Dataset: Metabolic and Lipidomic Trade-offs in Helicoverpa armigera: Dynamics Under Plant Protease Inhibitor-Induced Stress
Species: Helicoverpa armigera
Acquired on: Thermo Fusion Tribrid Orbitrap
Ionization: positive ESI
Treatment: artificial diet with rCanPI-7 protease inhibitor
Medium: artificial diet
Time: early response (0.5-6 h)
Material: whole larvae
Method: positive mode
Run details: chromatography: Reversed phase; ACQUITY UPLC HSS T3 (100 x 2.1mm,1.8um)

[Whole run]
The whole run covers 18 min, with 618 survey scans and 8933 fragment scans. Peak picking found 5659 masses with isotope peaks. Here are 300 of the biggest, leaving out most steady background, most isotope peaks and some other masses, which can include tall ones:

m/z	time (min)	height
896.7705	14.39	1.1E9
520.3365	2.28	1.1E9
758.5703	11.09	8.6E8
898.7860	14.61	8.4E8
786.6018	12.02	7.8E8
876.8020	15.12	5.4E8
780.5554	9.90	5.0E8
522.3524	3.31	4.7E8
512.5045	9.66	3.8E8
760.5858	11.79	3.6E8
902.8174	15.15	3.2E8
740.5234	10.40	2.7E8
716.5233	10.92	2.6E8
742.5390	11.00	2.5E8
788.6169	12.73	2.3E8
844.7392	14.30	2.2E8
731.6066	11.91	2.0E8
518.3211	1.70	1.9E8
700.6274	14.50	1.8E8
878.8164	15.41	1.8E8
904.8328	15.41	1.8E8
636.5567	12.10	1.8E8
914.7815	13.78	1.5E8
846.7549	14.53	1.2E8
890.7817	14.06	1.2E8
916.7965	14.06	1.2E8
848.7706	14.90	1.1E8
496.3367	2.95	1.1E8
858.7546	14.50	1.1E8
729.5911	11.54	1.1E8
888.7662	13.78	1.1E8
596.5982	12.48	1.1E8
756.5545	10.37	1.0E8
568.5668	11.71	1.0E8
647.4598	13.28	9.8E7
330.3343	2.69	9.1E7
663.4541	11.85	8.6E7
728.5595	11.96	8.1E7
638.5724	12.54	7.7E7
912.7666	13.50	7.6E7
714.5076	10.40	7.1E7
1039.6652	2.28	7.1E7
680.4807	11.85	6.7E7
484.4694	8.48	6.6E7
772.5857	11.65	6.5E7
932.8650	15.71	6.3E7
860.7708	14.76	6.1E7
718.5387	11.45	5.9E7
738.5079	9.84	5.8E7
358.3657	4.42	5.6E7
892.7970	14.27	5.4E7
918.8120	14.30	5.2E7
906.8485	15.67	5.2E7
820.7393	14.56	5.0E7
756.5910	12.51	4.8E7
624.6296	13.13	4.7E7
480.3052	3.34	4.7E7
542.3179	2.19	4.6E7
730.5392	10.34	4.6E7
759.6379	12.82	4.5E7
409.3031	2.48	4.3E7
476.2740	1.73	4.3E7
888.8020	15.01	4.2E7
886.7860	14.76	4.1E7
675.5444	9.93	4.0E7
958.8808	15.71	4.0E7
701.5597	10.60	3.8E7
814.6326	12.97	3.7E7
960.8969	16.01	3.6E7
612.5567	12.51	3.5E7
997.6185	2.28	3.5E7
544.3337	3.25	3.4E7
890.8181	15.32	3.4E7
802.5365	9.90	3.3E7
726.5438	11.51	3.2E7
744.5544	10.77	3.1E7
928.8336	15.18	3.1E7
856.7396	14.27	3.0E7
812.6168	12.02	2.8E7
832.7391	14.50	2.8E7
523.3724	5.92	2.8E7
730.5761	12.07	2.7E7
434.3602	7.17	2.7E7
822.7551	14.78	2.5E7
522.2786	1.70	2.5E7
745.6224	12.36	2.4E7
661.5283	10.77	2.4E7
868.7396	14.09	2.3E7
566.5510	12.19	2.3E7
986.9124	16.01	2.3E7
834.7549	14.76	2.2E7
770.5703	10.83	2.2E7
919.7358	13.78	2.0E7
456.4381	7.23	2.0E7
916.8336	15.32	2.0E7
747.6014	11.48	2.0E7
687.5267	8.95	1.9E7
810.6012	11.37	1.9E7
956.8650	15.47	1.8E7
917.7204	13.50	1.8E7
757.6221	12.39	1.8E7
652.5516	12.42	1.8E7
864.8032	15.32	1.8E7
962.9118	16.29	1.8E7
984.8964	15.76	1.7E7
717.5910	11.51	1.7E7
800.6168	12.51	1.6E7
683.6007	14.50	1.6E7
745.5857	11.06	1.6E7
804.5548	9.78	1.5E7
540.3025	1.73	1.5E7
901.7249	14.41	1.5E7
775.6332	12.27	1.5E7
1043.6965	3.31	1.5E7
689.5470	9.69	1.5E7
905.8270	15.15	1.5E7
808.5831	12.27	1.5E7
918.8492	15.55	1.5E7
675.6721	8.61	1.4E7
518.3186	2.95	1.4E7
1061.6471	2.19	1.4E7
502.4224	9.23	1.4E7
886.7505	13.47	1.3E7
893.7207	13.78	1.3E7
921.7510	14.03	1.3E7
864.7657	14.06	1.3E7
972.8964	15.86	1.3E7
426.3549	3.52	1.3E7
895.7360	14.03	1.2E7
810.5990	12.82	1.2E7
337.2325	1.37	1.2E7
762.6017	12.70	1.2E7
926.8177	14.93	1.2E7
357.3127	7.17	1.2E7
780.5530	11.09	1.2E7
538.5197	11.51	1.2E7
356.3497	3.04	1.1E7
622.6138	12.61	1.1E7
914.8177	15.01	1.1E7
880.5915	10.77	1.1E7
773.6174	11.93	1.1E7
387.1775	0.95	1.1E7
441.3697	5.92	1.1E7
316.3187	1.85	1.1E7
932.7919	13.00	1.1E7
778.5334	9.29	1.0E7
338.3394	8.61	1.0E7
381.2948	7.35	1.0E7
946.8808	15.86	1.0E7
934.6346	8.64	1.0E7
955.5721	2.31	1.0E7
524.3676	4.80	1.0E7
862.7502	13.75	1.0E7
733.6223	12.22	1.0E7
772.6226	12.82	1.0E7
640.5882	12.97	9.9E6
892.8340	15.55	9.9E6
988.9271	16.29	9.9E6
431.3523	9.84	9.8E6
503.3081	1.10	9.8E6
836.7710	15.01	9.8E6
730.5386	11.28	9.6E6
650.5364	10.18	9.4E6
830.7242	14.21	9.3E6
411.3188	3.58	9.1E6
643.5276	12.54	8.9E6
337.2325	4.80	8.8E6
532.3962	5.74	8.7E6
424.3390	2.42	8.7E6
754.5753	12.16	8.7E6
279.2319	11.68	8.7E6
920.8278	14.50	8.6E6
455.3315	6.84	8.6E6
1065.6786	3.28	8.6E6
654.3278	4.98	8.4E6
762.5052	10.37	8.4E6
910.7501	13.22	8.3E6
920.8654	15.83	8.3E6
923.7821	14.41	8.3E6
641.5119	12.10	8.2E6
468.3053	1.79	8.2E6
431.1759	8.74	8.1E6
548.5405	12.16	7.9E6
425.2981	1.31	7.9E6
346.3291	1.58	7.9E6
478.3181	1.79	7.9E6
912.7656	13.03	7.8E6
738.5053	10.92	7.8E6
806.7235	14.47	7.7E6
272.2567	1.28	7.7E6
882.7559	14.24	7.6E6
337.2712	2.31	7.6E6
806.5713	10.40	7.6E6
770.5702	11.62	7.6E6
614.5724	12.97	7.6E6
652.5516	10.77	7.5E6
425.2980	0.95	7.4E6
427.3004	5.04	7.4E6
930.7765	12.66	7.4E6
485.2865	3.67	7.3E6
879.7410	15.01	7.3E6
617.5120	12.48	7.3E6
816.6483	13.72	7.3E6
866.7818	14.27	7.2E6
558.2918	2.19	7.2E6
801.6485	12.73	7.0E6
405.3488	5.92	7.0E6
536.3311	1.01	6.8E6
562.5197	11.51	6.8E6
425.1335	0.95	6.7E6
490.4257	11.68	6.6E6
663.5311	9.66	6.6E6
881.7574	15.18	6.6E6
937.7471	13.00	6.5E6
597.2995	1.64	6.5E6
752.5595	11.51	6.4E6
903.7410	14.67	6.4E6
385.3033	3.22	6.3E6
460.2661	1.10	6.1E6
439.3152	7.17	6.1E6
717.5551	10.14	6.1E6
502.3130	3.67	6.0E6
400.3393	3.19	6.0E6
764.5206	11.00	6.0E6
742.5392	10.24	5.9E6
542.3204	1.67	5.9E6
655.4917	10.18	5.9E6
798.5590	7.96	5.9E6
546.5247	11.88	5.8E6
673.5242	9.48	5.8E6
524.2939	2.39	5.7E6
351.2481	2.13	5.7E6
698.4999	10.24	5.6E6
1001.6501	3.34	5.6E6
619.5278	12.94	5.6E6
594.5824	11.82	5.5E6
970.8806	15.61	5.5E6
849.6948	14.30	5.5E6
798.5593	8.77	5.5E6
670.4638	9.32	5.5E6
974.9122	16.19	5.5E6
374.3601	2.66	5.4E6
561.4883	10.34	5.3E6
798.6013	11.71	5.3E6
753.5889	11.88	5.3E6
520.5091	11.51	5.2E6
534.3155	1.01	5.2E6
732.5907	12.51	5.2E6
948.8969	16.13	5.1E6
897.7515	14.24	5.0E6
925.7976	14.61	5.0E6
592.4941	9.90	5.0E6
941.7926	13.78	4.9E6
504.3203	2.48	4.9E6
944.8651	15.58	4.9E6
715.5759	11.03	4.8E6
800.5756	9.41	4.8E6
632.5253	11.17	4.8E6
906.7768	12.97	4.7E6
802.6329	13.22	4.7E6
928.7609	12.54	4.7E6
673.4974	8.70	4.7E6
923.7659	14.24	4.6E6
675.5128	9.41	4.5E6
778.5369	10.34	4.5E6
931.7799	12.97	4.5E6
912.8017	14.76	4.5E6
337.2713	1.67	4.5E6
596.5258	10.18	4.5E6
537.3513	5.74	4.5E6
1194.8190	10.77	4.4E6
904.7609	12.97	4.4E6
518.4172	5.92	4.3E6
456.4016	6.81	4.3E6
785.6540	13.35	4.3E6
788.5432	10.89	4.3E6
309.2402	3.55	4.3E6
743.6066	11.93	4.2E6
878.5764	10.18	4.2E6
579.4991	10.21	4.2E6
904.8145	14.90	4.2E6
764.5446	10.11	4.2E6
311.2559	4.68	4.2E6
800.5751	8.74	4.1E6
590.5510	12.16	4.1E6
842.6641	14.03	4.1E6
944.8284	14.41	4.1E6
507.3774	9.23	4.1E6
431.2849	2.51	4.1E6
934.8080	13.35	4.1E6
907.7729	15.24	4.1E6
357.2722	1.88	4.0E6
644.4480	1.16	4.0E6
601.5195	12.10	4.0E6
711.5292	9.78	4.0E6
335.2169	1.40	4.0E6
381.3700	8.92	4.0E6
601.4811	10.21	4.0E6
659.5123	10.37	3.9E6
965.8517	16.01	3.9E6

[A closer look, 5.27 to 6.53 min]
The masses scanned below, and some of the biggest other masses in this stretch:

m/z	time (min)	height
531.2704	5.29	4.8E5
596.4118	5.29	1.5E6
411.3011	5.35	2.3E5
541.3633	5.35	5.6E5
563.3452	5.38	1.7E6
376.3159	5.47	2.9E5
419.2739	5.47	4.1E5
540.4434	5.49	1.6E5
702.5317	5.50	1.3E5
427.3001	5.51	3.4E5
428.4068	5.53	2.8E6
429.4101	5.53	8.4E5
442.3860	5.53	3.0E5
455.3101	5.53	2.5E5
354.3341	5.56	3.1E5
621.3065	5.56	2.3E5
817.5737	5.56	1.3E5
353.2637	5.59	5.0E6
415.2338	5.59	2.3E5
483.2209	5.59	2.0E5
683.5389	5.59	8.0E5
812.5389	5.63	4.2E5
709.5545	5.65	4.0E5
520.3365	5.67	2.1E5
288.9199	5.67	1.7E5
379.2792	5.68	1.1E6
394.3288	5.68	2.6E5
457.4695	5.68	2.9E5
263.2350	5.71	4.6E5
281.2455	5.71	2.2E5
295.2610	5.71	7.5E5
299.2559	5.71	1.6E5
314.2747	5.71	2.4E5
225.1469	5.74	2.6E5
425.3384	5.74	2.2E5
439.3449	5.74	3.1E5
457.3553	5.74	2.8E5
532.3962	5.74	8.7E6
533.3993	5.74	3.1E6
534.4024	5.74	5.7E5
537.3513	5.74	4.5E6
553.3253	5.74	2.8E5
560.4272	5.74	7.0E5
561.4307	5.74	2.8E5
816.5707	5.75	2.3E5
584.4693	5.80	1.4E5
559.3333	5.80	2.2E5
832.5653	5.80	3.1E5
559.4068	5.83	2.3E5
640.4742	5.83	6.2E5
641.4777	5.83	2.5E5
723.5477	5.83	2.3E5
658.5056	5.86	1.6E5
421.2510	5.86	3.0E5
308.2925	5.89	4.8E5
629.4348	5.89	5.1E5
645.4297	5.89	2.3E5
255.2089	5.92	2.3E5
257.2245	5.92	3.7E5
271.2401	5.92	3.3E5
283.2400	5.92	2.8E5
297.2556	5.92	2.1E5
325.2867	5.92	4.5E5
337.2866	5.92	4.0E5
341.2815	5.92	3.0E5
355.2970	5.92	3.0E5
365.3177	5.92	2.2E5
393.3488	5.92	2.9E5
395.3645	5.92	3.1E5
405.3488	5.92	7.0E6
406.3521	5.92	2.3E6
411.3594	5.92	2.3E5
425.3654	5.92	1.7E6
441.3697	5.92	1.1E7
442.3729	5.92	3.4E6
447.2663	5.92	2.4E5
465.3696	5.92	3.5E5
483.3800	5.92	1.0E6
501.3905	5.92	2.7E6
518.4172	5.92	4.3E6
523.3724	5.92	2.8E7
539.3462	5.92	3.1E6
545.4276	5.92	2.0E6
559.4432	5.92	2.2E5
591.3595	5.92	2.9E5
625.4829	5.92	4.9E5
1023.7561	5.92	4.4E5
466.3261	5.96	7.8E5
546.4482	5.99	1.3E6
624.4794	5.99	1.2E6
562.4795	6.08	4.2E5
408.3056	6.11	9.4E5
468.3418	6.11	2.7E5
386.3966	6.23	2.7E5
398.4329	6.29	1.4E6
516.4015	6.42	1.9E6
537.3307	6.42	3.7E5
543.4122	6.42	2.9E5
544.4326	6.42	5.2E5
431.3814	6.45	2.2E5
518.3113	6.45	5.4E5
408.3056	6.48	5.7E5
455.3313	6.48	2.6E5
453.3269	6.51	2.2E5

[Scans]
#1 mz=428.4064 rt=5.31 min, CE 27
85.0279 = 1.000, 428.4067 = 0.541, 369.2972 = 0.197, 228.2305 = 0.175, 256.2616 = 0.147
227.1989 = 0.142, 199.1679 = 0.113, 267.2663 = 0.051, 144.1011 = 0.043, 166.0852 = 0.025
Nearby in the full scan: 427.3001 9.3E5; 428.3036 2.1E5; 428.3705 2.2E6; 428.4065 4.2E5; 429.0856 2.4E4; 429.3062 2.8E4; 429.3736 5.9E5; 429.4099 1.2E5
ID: Ion formula probably C26H54NO3+. Confidence 0.78. The spectrum may be mixed.
Ranked candidates for C26H54NO3 [M]+: CCCCCCCCCCCCCCCCCCCOC(=O)CC(O)C[N+](C)(C)C (in silico) 5%; CCCCCCCCCCCCCCCCCCCOC(CC(=O)O)C[N+](C)(C)C (in silico) 5%; not listed 90%
Assigned peaks: 85.0279 = C4H5O2+; 144.1011 = C7H14NO2+; 199.1679 = C12H23O2+; 227.1989 = C14H27O2+; 228.2305 = C14H30NO+; 256.2616 = C16H34NO+; 267.2663 = C18H35O+; 428.4067 = C26H54NO3+ (precursor)

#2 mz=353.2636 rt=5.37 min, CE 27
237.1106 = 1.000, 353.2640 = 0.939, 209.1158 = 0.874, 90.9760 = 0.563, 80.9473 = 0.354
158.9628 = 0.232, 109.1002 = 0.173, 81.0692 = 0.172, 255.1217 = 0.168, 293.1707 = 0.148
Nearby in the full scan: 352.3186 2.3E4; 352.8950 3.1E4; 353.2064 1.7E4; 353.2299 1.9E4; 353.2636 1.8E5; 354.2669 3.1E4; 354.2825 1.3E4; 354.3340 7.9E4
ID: Low-mass fragments fit 109.1002 C8H13+, 81.0692 C6H9+.

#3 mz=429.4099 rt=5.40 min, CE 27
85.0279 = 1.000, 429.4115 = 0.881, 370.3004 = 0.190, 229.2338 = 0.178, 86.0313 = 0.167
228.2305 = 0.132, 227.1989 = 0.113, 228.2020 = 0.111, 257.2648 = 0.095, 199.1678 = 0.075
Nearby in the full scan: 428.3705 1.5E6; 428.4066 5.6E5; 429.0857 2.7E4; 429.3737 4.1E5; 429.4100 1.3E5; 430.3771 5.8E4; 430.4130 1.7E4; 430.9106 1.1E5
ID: Ion formula probably C26H54NO3+. What was isolated is the M+1 isotope of that ion. Confidence 0.73. The spectrum may be mixed.

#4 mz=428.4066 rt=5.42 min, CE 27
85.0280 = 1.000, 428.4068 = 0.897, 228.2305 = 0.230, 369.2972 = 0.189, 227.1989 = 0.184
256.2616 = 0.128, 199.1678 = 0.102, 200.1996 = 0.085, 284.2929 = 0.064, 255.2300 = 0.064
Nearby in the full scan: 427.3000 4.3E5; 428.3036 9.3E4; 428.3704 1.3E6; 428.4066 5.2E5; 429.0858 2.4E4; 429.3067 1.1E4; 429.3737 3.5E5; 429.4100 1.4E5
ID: Ion formula probably C26H54NO3+. Confidence 0.78. The spectrum may be mixed.
Ranked candidates for C26H54NO3 [M]+: CCCCCCCCCCCCCCCCCCCOC(=O)CC(O)C[N+](C)(C)C (in silico) 5%; CCCCCCCCCCCCCCCCCCCOC(CC(=O)O)C[N+](C)(C)C (in silico) 5%; not listed 90%
Assigned peaks: 85.0280 = C4H5O2+; 199.1678 = C12H23O2+; 200.1996 = C12H26NO+; 227.1989 = C14H27O2+; 228.2305 = C14H30NO+; 255.2300 = C16H31O2+; 256.2616 = C16H34NO+; 284.2929 = C18H38NO+; 428.4068 = C26H54NO3+ (precursor)

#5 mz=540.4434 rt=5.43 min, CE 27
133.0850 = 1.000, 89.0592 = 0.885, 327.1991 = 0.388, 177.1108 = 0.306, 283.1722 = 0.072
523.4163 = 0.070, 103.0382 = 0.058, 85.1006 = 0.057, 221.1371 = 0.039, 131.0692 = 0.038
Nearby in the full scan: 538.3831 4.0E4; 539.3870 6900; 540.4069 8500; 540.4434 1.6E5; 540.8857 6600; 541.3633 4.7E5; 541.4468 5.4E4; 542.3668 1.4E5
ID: [M+NH4]+ of C28H58O8; a weak lead is CCCCCCCCCCCCCCOCCOCCOCCOCCOCCOCCOCCO or something close to it. Confidence 0.59.
Assigned peaks: 85.1006 = C6H13+; 103.0382 = C4H7O3+; 283.1722 = C12H27O7+; 327.1991 = C14H31O8+; 523.4163 = C28H59O8+ loss of NH3

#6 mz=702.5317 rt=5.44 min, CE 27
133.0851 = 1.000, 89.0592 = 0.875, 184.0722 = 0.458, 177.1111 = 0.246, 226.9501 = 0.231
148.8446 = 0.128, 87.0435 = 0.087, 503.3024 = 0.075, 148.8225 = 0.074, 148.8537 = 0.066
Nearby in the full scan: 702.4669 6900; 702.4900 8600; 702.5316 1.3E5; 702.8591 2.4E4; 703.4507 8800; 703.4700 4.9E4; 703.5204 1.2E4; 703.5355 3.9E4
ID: Low-mass fragments fit 89.0592 C4H9O2+, 87.0435 C4H7O2+. Commonly read as 89.0592 (polyethylene glycol unit), though other structures fit.

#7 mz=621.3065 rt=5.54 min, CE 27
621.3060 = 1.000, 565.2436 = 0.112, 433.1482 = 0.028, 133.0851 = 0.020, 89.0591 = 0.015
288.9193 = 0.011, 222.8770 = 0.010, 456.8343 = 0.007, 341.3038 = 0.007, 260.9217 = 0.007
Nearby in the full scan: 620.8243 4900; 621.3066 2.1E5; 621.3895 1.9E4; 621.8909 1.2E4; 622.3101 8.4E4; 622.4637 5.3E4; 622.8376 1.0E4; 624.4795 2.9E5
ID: Precursor loses C4H8 to 565.2436. Low-mass fragments fit 89.0591 C4H9O2+.

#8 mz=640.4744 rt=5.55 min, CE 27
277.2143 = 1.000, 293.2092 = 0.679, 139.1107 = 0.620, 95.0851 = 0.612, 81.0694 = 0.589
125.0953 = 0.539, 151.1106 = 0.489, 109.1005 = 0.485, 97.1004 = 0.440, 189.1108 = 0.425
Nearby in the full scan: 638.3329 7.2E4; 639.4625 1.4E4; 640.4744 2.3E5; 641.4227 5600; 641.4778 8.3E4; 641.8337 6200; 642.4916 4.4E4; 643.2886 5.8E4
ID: Ion formula probably C36H66NO8+. Confidence 0.51.
Assigned peaks: 81.0694 = C6H9+; 95.0851 = C7H11+; 97.1004 = C7H13+; 109.1005 = C8H13+; 125.0953 = C8H13O+; 139.1107 = C9H15O+; 151.1106 = C10H15O+; 189.1108 = C9H17O4+; 277.2143 = C18H29O2+; 293.2092 = C18H29O3+

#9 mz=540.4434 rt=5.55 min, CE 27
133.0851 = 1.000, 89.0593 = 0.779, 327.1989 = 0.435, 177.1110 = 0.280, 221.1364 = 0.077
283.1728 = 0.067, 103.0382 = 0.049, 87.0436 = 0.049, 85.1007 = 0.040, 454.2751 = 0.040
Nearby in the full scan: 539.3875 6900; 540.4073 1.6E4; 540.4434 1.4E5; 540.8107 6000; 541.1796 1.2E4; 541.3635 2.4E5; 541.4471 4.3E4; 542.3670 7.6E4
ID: [M+NH4]+ of C28H58O8; a weak lead is CCCCCCCCCCCCCCOCCOCCOCCOCCOCCOCCOCCO or something close to it. Confidence 0.60. Class: Organooxygen compounds.
Assigned peaks: 85.1007 = C6H13+; 87.0436 = C4H7O2+; 103.0382 = C4H7O3+; 283.1728 = C12H27O7+; 327.1989 = C14H31O8+

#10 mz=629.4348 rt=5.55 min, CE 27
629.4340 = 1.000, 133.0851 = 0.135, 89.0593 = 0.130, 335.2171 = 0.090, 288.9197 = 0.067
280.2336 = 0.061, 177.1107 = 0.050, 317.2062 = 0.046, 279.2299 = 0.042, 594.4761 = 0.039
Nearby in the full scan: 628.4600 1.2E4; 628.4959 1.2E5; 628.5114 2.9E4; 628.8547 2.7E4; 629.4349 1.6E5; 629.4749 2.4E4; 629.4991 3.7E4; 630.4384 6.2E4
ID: Likely formula C36H62O7 ([M+Na]+, ion C36H62NaO7+). Another ion of the same compound would help confirm this. Confidence 0.82.
Assigned peaks: 317.2062 = C18H30NaO3+; 629.4340 = C36H62NaO7+ (precursor)

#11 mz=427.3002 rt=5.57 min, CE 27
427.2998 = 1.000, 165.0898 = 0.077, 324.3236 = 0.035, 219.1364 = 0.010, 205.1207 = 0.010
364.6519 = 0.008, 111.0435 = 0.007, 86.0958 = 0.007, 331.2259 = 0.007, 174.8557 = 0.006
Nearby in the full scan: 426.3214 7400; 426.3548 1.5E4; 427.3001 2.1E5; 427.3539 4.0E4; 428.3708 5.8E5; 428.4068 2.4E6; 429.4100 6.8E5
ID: Low-mass fragments fit 86.0958 C5H12N+. Ranked ion formulas (unconfirmed): C23H43N2O3S+, score 0.13.

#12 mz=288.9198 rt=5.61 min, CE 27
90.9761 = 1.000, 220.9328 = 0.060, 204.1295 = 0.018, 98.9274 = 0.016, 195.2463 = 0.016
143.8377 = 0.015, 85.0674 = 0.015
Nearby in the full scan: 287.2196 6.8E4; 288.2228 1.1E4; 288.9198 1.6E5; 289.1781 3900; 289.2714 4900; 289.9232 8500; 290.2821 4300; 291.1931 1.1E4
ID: Reads as inorganic or metal-containing ion. Confidence 0.65.

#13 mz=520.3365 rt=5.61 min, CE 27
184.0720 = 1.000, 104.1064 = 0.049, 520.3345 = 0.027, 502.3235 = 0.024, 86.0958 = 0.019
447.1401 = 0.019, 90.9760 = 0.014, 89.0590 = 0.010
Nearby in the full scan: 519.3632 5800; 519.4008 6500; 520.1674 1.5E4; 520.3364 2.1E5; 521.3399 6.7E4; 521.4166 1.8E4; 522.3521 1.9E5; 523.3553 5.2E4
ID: Tentatively the lipid LPC 18:2 (C26H50NO7P, [M+H]+). Confidence 0.66.
Assigned peaks: 104.1064 = C5H14NO+; 184.0720 = C5H15NO4P+; 520.3345 = C26H51NO7P+ (precursor)

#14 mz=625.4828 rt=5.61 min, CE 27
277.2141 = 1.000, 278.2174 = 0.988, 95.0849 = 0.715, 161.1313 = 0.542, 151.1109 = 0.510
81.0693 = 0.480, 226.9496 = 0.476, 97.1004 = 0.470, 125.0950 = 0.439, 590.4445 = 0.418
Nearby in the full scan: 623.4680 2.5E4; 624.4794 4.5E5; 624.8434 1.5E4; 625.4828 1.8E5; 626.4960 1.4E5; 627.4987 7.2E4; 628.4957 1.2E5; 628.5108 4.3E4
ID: Ion formula probably C40H65O5+. Confidence 0.56.
Ranked candidates for C40H64O5 [M+H]+: C=C(C=CC=C(C)CCC=C(C)C)C1CCC2(C(CCCOC(=O)CCCCCCCCC)C(=C(C)C=O)CCC2(C)O)C1O 15%; not listed 85%
Assigned peaks: 81.0693 = C6H9+; 95.0849 = C7H11+; 97.1004 = C7H13+; 125.0950 = C8H13O+; 151.1109 = C10H15O+; 161.1313 = C12H17+; 277.2141 = C18H29O2+

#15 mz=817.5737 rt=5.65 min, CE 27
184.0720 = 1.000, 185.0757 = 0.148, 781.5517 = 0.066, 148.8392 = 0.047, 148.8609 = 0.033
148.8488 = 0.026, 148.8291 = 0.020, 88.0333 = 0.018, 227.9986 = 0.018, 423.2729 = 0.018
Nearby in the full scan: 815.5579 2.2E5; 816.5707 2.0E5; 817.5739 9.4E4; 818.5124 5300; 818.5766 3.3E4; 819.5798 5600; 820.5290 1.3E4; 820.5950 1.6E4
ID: Tentatively the lipid PC 36:3;O2 (C44H82NO10P, [M+H]+). What was isolated is the M+1 isotope of that ion. Confidence 0.69.

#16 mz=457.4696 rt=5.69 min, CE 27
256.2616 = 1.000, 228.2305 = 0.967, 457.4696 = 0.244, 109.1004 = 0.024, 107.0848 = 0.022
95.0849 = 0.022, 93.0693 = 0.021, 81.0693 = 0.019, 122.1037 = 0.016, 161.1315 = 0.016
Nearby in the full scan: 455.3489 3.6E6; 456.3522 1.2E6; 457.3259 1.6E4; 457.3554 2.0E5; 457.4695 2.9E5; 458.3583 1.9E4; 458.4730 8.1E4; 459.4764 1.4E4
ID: Ranked ion formulas (unconfirmed): C28H61N2O2+, score 0.10.

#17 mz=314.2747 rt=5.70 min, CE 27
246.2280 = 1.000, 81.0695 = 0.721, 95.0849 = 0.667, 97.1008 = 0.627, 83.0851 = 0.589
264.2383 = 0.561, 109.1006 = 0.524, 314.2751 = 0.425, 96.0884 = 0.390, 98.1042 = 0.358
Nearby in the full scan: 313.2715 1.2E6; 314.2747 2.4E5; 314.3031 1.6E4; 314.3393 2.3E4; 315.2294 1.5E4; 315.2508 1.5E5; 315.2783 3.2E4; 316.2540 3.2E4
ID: The ion is C19H37O3+. Confidence 0.97. Class: Fatty Acyls. What was isolated is the M+1 isotope of that ion.

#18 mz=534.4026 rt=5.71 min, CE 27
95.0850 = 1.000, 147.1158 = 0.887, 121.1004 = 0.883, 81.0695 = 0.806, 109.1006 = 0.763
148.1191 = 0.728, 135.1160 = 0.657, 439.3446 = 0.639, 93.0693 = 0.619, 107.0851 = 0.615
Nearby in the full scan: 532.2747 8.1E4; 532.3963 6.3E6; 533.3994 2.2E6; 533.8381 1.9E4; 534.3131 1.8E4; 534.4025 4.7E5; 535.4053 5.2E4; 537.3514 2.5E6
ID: Low-mass fragments fit 147.1158 C11H15+, 135.1160 C10H15+, 121.1004 C9H13+, 109.1006 C8H13+, 107.0851 C8H11+, 95.0850 C7H11+, 93.0693 C7H9+, 81.0695 C6H9+.

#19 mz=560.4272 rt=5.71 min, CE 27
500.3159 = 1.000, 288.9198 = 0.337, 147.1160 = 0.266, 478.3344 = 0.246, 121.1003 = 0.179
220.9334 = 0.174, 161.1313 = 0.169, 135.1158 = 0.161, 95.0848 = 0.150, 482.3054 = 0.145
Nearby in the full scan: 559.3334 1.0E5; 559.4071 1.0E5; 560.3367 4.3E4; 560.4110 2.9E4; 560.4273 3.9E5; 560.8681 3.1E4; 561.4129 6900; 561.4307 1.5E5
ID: Low-mass fragments fit 161.1313 C12H17+, 147.1160 C11H15+, 135.1158 C10H15+, 121.1003 C9H13+, 95.0848 C7H11+.

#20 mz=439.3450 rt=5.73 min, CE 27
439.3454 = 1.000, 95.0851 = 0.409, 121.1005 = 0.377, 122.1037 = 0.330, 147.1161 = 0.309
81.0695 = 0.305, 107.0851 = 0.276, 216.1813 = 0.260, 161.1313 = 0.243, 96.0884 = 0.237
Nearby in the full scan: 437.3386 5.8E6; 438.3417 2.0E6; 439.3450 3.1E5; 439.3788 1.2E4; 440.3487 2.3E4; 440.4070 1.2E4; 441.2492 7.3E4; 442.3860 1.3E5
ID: Low-mass fragments fit 161.1313 C12H17+, 147.1161 C11H15+, 121.1005 C9H13+, 107.0851 C8H11+, 95.0851 C7H11+, 81.0695 C6H9+.

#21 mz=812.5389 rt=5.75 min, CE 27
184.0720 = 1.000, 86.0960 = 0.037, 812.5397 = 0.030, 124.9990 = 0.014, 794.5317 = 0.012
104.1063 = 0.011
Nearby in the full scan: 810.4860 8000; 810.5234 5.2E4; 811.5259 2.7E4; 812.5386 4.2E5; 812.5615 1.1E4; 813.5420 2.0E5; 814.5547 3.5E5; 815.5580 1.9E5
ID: Probably PC 36:5;O2, C44H78NO10P, as [M+H]+. Confidence 0.72.
Assigned peaks: 184.0720 = C5H15NO4P+; 812.5397 = C44H79NO10P+ (precursor)

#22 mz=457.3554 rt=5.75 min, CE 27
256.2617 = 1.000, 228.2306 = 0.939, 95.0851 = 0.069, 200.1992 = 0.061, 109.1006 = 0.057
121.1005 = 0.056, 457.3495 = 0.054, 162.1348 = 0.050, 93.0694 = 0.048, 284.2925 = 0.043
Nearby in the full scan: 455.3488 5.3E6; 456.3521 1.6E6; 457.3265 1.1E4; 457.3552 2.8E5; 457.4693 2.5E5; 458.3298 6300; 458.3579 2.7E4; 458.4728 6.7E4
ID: Low-mass fragments fit 121.1005 C9H13+, 109.1006 C8H13+, 95.0851 C7H11+. Ranked ion formulas (unconfirmed): C27H45N4O2+, score 0.09.

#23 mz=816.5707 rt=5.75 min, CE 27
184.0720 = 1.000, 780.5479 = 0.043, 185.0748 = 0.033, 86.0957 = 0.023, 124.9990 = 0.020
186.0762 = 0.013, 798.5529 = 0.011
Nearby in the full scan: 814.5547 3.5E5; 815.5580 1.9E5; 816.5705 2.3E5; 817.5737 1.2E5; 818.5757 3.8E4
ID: Ion formula probably C44H83NO10P+. Confidence 0.81.
Assigned peaks: 184.0720 = C5H15NO4P+; 780.5479 = C44H79NO8P+ loss of 2 H2O

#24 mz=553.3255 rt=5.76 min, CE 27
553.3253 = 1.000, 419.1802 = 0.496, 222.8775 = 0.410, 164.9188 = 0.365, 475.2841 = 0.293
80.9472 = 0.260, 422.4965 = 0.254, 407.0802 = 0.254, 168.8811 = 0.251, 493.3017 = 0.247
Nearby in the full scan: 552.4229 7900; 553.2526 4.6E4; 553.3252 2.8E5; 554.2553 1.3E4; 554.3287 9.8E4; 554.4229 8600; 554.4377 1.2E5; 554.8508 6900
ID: Ion formula probably C32H50KO5+. Another ion of the same compound would help confirm this.

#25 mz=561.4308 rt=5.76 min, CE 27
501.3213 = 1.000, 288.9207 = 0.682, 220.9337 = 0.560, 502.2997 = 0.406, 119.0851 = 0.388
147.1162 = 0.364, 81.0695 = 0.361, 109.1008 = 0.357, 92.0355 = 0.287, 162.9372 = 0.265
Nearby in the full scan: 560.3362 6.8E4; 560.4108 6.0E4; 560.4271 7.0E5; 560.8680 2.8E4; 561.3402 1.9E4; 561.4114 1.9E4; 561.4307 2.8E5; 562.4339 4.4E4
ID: Low-mass fragments fit 147.1162 C11H15+, 119.0851 C9H11+, 109.1008 C8H13+, 81.0695 C6H9+.

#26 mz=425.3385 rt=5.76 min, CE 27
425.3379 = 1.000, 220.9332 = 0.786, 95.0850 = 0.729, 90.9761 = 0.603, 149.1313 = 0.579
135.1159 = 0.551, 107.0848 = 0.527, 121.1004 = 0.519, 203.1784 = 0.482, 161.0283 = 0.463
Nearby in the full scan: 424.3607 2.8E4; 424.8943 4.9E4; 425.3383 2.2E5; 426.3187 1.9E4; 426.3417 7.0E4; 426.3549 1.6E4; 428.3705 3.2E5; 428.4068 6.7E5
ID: Ion formula probably C29H45O2+. Confidence 0.54.
Assigned peaks: 95.0850 = C7H11+; 107.0848 = C8H11+; 121.1004 = C9H13+; 135.1159 = C10H15+; 149.1313 = C11H17+; 203.1784 = C15H23+; 425.3379 = C29H45O2+ (precursor)

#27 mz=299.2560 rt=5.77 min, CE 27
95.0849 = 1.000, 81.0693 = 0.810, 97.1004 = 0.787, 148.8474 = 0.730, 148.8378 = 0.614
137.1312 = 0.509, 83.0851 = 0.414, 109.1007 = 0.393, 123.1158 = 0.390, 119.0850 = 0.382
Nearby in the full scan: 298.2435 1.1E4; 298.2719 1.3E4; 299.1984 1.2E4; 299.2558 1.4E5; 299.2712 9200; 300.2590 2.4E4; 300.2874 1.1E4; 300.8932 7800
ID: Likely formula C18H34O3 ([M+H]+, ion C18H35O3+). Confidence 0.82. Class: Fatty Acyls. A better scan would help confirm this.
Assigned peaks: 81.0693 = C6H9+; 83.0851 = C6H11+; 95.0849 = C7H11+; 97.1004 = C7H13+; 109.1007 = C8H13+; 119.0850 = C9H11+; 123.1158 = C9H15+; 137.1312 = C10H17+

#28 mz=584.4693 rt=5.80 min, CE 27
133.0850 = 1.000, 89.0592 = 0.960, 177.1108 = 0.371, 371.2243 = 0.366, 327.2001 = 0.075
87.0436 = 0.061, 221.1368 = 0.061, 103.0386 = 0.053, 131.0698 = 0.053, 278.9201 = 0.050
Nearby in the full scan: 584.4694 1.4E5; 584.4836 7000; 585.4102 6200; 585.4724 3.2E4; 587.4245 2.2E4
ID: [M+NH4]+ of C30H62O9; a weak lead is CCCCCCCCCCCCCCOCCOCCOCCOCCOCCOCCOCCOCCO or something close to it. Confidence 0.59.
Assigned peaks: 87.0436 = C4H7O2+; 89.0592 = C4H9O2+; 103.0386 = C4H7O3+; 131.0698 = C6H11O3+; 133.0850 = C6H13O3+; 177.1108 = C8H17O4+; 221.1368 = C10H21O5+; 327.2001 = C14H31O8+; 371.2243 = C16H35O9+

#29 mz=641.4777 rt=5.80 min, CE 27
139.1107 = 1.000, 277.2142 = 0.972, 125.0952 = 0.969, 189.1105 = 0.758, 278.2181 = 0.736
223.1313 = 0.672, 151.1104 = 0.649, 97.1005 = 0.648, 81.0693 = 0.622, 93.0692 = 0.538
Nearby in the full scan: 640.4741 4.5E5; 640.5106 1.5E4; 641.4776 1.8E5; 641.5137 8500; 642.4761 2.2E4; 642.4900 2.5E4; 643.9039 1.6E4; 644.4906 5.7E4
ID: Ion formula probably C33H69O11+. Another ion of the same compound would help confirm this. Confidence 0.67.
Assigned peaks: 81.0693 = C6H9+; 93.0692 = C7H9+; 97.1005 = C7H13+; 125.0952 = C8H13O+; 139.1107 = C9H15O+; 151.1104 = C10H15O+; 189.1105 = C9H17O4+; 223.1313 = C13H19O3+; 277.2142 = C18H29O2+

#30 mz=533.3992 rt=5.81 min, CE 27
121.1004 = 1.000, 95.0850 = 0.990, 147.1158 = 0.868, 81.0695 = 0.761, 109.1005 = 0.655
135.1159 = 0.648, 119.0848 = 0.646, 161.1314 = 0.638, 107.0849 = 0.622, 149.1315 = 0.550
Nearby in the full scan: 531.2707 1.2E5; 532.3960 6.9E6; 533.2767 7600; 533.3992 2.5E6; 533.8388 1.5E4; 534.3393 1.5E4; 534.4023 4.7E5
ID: Likely formula C32H50O5 ([M+NH4]+, ion C32H54NO5+). What was isolated is the M+1 isotope of that ion. Confidence 0.74.

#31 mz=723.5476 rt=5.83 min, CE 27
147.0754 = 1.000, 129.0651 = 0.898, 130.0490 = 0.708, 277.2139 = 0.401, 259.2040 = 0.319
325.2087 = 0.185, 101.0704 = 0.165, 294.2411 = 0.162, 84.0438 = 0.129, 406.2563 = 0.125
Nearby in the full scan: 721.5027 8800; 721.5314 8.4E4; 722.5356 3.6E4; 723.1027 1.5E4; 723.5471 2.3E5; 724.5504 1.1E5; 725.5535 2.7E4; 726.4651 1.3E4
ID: Low-mass fragments fit 130.0490 C5H8NO3+, 101.0704 C4H9N2O+, 84.0438 C4H6NO+.

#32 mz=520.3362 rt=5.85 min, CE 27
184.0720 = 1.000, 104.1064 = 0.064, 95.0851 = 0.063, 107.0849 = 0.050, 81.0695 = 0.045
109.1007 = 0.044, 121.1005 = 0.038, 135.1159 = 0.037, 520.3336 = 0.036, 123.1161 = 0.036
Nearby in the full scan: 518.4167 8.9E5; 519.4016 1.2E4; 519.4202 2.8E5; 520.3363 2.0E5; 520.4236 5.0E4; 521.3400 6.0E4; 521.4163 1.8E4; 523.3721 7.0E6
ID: Likely formula C26H50NO7P ([M+H]+, ion C26H51NO7P+). A better scan would help confirm this. Confidence 0.80.
Assigned peaks: 81.0695 = C6H9+; 95.0851 = C7H11+; 104.1064 = C5H14NO+; 107.0849 = C8H11+; 109.1007 = C8H13+; 184.0720 = C5H15NO4P+; 520.3336 = C26H51NO7P+ (precursor)

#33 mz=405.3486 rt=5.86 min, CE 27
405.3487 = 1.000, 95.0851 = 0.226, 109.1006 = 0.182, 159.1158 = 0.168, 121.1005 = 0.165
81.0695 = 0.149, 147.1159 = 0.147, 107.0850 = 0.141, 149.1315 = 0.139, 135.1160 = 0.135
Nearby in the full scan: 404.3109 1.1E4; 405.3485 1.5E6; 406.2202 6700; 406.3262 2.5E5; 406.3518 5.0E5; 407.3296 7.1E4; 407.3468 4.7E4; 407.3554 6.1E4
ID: Ion formula probably C30H45+. Confidence 0.69.
Assigned peaks: 81.0695 = C6H9+; 95.0851 = C7H11+; 107.0850 = C8H11+; 109.1006 = C8H13+; 121.1005 = C9H13+; 135.1160 = C10H15+; 147.1159 = C11H15+; 149.1315 = C11H17+; 159.1158 = C12H15+; 405.3487 = C30H45+ (precursor)

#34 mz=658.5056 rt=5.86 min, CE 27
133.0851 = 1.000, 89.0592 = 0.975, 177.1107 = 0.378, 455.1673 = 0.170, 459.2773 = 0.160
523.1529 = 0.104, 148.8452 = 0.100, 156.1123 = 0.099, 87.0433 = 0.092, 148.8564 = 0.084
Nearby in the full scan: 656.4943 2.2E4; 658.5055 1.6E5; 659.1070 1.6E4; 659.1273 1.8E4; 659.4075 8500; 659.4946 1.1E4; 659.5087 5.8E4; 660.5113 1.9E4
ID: Likely formula C33H68O11 ([M+NH4]+, ion C33H72NO11+). Confidence 0.75. Class: Organooxygen compounds.
Ranked candidates for C33H68O11 [M+NH4]+: C13-Alcohol-10-ethoxylate, CCCCCCCCCCCCCOCCOCCOCCOCCOCCOCCOCCOCCOCCOCCO 22%; CCCCCCCCCCCC(C)OCCOCCOCCOCCOCCOCCOCCOCCOCCOCCO 20%; CC(C)CCCCCCCCCCOCCOCCOCCOCCOCCOCCOCCOCCOCCOCCO 5%; not listed 53%
Assigned peaks: 87.0433 = C4H7O2+; 89.0592 = C4H9O2+; 133.0851 = C6H13O3+; 177.1107 = C8H17O4+; 459.2773 = C20H43O11+

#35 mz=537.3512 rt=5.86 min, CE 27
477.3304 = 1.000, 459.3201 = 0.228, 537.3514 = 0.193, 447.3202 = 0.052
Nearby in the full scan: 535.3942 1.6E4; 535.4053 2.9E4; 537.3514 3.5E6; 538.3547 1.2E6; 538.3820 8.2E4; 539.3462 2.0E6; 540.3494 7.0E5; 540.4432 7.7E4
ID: Appears at about the same time as scan 24, and together they fit one molecule, C32H50O5, as [M+K]+ there and [M+Na]+ here. The ion is then C32H50NaO5+.
Ranked candidates for C32H50O5 [M+Na]+: Alisol B 23-acetate, CC(=O)OC(CC(C)C1=C2CC(O)C3C4(C)CCC(=O)C(C)(C)C4CCC3(C)C2(C)CC1)C1OC1(C)C 37%; Integracide B, C=C(CCC(C)C1CC=C2C3=C(C(O)C(OC(C)=O)C21C)C1(C)CC(O)C(O)C(C)(C)C1CC3)C(C)C 9%; not listed 54%
Assigned peaks: 477.3304 = C30H46NaO3+ loss of C2H4O2; 537.3514 = C32H50NaO5+ (precursor)

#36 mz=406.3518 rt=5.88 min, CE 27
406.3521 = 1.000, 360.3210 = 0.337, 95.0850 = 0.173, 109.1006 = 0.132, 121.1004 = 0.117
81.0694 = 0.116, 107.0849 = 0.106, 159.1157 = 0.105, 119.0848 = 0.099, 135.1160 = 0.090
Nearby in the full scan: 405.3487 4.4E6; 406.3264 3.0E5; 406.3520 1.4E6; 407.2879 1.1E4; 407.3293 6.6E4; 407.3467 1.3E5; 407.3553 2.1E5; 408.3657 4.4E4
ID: Ion formula probably C30H45+. What was isolated is the M+1 isotope of that ion. Confidence 0.87.

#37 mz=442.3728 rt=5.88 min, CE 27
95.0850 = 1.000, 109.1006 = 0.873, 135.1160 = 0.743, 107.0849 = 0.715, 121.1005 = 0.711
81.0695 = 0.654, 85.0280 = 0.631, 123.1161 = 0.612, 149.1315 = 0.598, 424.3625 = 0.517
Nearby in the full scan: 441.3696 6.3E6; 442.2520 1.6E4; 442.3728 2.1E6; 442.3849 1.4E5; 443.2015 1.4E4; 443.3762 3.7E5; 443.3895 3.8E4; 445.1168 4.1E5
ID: The ion is C30H49O2+. Confidence 0.98. Class: Prenol lipids. What was isolated is the M+1 isotope of that ion.

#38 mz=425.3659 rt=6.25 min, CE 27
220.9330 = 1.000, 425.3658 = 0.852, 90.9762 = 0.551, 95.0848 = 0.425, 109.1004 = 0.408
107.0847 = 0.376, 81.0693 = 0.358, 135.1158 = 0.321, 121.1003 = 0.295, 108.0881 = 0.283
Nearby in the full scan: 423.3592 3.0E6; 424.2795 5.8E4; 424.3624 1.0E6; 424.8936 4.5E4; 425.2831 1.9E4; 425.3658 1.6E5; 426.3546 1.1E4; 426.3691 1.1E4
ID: Low-mass fragments fit 135.1158 C10H15+, 121.1003 C9H13+, 109.1004 C8H13+, 107.0847 C8H11+, 95.0848 C7H11+, 81.0693 C6H9+.

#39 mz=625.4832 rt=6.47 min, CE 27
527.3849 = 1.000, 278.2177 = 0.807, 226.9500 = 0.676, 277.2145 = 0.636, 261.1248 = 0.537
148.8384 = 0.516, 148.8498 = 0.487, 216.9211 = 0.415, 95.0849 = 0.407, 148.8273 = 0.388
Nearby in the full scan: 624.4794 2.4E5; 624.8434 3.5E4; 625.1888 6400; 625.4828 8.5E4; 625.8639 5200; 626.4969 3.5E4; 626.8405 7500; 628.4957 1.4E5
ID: Low-mass fragments fit 95.0849 C7H11+.

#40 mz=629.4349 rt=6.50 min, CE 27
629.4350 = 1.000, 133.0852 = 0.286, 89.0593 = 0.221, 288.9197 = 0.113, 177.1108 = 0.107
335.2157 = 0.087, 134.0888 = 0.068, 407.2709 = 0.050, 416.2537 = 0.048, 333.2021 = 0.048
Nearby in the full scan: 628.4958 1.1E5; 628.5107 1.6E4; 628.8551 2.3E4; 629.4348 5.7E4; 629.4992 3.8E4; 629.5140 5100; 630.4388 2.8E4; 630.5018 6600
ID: Likely formula C36H62O7 ([M+Na]+, ion C36H62NaO7+). A better scan would help confirm this. Confidence 0.72. The spectrum may be mixed.
Assigned peaks: 335.2157 = C18H32NaO4+; 629.4350 = C36H62NaO7+ (precursor)

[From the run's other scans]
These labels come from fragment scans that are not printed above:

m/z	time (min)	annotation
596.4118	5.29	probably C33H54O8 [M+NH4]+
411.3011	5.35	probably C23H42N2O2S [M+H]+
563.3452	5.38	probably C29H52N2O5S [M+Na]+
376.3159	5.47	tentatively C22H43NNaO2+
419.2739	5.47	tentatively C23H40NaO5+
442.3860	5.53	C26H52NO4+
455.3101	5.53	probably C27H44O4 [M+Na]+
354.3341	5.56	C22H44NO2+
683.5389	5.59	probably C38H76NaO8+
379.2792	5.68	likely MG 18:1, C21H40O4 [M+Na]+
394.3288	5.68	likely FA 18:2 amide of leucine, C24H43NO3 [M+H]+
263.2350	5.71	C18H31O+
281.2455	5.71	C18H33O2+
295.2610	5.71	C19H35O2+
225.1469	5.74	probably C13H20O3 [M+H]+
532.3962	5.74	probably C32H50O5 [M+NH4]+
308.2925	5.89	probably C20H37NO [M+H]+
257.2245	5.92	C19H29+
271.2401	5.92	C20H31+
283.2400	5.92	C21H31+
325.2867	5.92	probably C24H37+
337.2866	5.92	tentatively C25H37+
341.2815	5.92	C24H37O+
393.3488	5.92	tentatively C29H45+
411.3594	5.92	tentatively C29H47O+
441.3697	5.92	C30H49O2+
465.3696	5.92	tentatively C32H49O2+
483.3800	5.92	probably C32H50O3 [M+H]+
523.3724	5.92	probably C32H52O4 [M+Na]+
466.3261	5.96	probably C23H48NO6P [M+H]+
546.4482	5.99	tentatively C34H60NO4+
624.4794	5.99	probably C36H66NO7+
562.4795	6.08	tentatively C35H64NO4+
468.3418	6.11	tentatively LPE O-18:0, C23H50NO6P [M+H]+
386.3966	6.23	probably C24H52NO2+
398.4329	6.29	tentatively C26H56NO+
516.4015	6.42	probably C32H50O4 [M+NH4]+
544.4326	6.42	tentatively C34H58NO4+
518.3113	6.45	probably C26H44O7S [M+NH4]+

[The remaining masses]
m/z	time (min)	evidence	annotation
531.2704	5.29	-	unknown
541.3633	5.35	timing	probably [M+H]+ of the molecule that gives 563.3452 (C29H52N2O5S)
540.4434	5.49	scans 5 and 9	tentatively CCCCCCCCCCCCCCOCCOCCOCCOCCOCCOCCOCCO or an isomer, C28H58O8 [M+NH4]+, usually a lab contaminant
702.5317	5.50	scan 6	unknown
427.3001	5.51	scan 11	unknown
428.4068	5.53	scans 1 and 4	tentatively C26H54NO3+ (the spectrum may be mixed)
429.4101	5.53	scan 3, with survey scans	probably an isotope peak of 428.4068
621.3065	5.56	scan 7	unknown
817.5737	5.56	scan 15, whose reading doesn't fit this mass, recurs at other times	unknown (perhaps background, or a peak's tail)
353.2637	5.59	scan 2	unknown
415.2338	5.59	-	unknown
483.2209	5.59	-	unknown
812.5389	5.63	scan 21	likely PC 36:5;O2, C44H78NO10P [M+H]+
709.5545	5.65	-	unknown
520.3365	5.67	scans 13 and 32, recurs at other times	tentatively LPC 18:2, C26H50NO7P [M+H]+ (perhaps background, or a peak's tail)
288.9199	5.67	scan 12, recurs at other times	probably an inorganic or metal-containing ion (perhaps background, or a peak's tail)
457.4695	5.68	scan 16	unknown
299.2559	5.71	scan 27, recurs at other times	probably C18H34O3 [M+H]+ (perhaps background, or a peak's tail)
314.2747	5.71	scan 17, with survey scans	probably an isotope peak of 313.2714
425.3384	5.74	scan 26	tentatively C29H45O2+
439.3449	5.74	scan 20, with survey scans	probably an isotope peak of 437.3384
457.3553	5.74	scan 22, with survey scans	probably an isotope peak of 455.3488
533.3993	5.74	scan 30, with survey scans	probably an isotope peak of 532.3962
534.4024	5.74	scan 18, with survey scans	probably an isotope peak of 532.3962
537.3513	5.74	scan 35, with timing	probably [M+Na]+ of the molecule that gives 532.3962 (C32H50O5)
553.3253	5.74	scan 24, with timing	probably [M+K]+ of the molecule that gives 532.3962 (C32H50O5)
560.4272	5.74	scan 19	unknown
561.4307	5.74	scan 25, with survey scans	probably an isotope peak of 560.4272
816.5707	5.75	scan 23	tentatively C44H83NO10P+
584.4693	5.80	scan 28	tentatively CCCCCCCCCCCCCCOCCOCCOCCOCCOCCOCCOCCOCCO or an isomer, C30H62O9 [M+NH4]+, usually a lab contaminant
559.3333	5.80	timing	probably [M+2Na-H]+ of the molecule that gives 532.3962 (C32H50O5)
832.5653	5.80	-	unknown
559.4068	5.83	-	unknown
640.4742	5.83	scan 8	tentatively C36H66NO8+
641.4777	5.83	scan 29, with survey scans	probably an isotope peak of 640.4742, and not the ion that its scan alone suggests
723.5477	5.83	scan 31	unknown
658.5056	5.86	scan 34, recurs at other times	probably C33H68O11 [M+NH4]+ (perhaps background, or a peak's tail)
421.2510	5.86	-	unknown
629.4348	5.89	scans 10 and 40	probably C36H62O7 [M+Na]+
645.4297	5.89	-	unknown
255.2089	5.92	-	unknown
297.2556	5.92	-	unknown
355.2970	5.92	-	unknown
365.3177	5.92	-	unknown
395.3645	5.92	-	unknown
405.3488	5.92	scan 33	tentatively C30H45+
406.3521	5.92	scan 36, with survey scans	probably an isotope peak of 405.3488
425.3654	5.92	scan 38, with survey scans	probably an isotope peak of 423.3593
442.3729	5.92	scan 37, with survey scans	probably an isotope peak of 441.3697
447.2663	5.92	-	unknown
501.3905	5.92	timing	probably [M+H]+ of the molecule that gives 523.3724 (C32H52O4)
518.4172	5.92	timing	probably [M+NH4]+ of the molecule that gives 523.3724 (C32H52O4)
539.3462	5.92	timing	probably [M+K]+ of the molecule that gives 523.3724 (C32H52O4)
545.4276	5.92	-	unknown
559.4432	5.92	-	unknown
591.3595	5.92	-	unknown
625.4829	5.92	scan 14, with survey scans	probably an isotope peak of 624.4794, and not the ion that its scan alone suggests
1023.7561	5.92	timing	probably [2M+Na]+ of the molecule that gives 523.3724 (C32H52O4)
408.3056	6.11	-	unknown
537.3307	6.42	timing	probably [M+K]+ of the molecule that gives 516.4015 (C32H50O4)
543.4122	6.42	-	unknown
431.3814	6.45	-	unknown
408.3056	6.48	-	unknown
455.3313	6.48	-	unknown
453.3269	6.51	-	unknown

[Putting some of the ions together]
- At 5.38 min, 2 masses probably come from one molecule, C29H52N2O5S: 563.3452 [M+Na]+ and 541.3633 [M+H]+.
- At 5.74 min, 4 masses probably come from one molecule, C32H50O5: 532.3962 [M+NH4]+, 537.3513 [M+Na]+, 553.3253 [M+K]+ and 559.3333 [M+2Na-H]+.
- At 5.92 min, 5 masses probably come from one molecule, C32H52O4: 523.3724 [M+Na]+, 501.3905 [M+H]+, 518.4172 [M+NH4]+, 539.3462 [M+K]+ and 1023.7561 [2M+Na]+.
- At 6.42 min, 2 masses probably come from one molecule, C32H50O4: 516.4015 [M+NH4]+ and 537.3307 [M+K]+.